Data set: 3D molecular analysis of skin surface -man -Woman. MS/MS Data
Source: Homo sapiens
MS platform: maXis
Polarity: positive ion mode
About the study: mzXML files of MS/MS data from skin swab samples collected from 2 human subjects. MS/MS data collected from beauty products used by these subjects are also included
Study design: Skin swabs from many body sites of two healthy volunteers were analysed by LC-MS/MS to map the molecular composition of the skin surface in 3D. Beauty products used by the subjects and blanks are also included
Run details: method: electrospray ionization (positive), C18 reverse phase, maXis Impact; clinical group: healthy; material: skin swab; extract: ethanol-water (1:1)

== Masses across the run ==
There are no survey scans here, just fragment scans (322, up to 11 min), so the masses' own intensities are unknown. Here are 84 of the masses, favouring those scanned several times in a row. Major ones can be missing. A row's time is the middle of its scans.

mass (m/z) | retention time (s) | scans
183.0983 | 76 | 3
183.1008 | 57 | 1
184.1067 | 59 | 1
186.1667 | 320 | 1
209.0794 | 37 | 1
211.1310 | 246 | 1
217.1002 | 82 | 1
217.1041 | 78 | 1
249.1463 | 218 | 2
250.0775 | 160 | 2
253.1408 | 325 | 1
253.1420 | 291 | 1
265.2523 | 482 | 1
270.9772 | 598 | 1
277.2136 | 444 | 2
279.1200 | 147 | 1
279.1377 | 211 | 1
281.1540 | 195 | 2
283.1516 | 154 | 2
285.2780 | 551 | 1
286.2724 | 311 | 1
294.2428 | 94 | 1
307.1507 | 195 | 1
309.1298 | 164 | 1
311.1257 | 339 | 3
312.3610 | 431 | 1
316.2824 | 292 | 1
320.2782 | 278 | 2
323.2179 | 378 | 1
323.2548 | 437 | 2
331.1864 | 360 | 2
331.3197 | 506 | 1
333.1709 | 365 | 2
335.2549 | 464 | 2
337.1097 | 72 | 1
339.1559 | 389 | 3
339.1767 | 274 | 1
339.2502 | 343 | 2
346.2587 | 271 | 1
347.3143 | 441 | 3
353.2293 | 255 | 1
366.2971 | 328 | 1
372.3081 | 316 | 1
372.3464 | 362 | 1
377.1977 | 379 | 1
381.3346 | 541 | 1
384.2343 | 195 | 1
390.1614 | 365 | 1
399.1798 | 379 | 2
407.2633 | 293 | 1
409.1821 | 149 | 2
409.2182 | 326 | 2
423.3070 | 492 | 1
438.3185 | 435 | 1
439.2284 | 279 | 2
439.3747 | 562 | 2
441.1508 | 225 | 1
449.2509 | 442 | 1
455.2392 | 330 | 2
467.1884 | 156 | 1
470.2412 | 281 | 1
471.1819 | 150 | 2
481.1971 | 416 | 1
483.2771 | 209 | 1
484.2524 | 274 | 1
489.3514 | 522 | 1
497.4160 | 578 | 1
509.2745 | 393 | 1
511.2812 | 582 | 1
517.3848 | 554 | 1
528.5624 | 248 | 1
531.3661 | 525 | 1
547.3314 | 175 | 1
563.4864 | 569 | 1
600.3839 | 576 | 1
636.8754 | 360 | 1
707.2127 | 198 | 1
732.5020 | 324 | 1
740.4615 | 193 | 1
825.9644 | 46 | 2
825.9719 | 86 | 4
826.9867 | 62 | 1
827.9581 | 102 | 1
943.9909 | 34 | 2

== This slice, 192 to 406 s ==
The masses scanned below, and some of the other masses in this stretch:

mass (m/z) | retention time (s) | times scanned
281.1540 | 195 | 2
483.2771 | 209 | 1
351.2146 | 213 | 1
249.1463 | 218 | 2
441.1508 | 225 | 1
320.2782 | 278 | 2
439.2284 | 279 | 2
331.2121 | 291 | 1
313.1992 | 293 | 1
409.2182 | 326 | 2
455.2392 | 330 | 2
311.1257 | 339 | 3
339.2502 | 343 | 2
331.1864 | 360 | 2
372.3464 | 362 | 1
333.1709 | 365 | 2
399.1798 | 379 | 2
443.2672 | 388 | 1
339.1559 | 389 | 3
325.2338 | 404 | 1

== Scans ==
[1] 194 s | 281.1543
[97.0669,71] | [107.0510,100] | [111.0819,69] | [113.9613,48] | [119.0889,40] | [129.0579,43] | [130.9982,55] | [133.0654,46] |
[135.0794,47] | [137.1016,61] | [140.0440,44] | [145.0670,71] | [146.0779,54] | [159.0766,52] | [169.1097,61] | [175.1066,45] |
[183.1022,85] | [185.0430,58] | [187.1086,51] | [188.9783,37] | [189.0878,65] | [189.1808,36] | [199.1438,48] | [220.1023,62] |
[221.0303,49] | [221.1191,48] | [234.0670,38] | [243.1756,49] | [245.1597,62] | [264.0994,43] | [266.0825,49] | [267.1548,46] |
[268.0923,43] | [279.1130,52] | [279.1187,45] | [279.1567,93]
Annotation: Ion formula probably C19H21O2+. The call may need more than this one scan. Much of the strong signal is not assigned to this ion.

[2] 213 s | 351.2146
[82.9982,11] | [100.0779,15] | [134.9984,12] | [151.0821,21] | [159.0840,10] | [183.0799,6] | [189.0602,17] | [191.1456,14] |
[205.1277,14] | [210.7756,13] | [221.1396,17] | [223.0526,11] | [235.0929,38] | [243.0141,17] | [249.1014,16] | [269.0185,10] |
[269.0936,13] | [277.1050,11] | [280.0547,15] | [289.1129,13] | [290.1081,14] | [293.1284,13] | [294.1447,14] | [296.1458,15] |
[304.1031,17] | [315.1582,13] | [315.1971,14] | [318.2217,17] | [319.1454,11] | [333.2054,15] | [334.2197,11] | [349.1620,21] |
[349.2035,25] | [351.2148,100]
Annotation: Ion formula probably C18H32NaO5+. The call may need more than this one scan. Much of the strong signal is not assigned to this ion.

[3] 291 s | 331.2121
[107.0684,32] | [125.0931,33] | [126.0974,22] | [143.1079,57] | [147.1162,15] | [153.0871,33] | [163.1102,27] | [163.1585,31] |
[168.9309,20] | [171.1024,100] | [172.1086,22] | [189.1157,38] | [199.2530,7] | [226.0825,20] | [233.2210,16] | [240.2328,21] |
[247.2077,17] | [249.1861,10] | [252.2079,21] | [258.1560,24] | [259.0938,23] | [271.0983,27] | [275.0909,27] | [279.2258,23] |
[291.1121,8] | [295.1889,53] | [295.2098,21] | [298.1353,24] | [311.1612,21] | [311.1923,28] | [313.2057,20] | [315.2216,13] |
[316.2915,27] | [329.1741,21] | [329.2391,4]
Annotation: Ion formula probably C17H31O6+. Much of the strong signal is not assigned to this ion.

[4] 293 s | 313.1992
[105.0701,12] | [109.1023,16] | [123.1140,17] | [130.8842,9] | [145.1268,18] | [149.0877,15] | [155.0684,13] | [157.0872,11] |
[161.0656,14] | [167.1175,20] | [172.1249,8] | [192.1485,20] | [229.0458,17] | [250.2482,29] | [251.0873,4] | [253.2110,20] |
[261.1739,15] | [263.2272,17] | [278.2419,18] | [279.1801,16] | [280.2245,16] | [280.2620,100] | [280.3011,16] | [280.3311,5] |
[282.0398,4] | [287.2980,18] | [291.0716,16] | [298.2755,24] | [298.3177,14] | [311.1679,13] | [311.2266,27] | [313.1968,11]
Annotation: Ion formula probably C17H29O5+. This ion alone may not settle the call. Much of the strong signal is not assigned to this ion.

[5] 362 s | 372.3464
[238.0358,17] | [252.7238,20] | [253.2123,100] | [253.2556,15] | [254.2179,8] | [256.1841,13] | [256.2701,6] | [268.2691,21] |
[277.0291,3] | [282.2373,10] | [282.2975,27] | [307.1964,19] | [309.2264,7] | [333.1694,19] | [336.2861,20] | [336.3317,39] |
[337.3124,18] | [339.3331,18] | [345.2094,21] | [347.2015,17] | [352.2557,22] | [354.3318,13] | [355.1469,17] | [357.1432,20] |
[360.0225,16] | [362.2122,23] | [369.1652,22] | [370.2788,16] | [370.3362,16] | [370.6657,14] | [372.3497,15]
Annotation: Ion formula probably C22H46NO3+. A better scan would help confirm this. Much of the strong signal is not assigned to this ion.

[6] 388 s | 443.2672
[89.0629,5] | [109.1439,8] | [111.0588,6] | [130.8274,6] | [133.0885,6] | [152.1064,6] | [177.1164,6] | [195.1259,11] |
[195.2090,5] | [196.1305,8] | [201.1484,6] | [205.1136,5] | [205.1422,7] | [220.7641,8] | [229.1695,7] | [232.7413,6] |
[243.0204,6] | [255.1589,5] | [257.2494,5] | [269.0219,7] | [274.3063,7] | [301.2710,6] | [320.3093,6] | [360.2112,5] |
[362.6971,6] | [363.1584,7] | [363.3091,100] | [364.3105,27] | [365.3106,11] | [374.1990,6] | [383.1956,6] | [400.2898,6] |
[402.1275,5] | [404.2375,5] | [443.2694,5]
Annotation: Ion formula probably C20H43O8S+.
Assigned peaks:
- 195.2090 C14H27+
- 201.1484 C11H21O3+
- 205.1422 C10H21O4+
- 257.2494 C16H33O2+
- 301.2710 C18H37O3+
- 363.3091 C20H43O5+
- 443.2694 C20H43O8S+ precursor
Chance of each structure for C20H42O8S [M+H]+:
- CCCCCCCCCCCCOCCOCCOCCOCCOS(=O)(=O)O: 0.38
- CCCCCCCCCCOCCOCCOCCOCC(CC)OS(=O)(=O)O: 0.03
- CCCCCCCCCCOCCOCCOCCOCCCCOS(=O)(=O)O: 0.03
- none of these: 0.56

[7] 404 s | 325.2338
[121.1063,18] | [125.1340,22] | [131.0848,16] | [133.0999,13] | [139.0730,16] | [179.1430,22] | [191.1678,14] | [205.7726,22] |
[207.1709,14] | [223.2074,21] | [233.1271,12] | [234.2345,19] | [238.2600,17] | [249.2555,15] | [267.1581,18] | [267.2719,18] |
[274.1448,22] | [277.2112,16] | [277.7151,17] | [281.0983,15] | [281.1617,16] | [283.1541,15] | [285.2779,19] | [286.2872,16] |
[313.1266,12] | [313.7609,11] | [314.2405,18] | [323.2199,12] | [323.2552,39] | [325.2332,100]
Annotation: Ion formula probably C17H34NaO4+. This ion alone may not settle the call.

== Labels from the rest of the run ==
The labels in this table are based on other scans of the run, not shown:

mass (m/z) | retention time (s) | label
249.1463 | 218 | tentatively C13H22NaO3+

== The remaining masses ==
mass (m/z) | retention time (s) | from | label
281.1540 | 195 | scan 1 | tentatively C19H21O2+ (the spectrum may be mixed)
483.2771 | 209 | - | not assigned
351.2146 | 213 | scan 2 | tentatively C18H32NaO5+ (the spectrum may be mixed)
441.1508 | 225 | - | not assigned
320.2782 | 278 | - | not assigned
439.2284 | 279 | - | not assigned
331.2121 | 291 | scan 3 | tentatively C17H31O6+ (the spectrum may be mixed)
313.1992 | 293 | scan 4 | tentatively C17H29O5+ (the spectrum may be mixed)
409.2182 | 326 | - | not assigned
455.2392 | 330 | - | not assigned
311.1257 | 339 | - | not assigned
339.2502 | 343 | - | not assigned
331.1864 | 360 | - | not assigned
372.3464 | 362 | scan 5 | tentatively C22H46NO3+ (the spectrum may be mixed)
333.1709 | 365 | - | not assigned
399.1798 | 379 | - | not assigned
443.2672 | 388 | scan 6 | tentatively C20H43O8S+
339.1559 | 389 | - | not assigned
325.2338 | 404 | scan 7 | tentatively C17H34NaO4+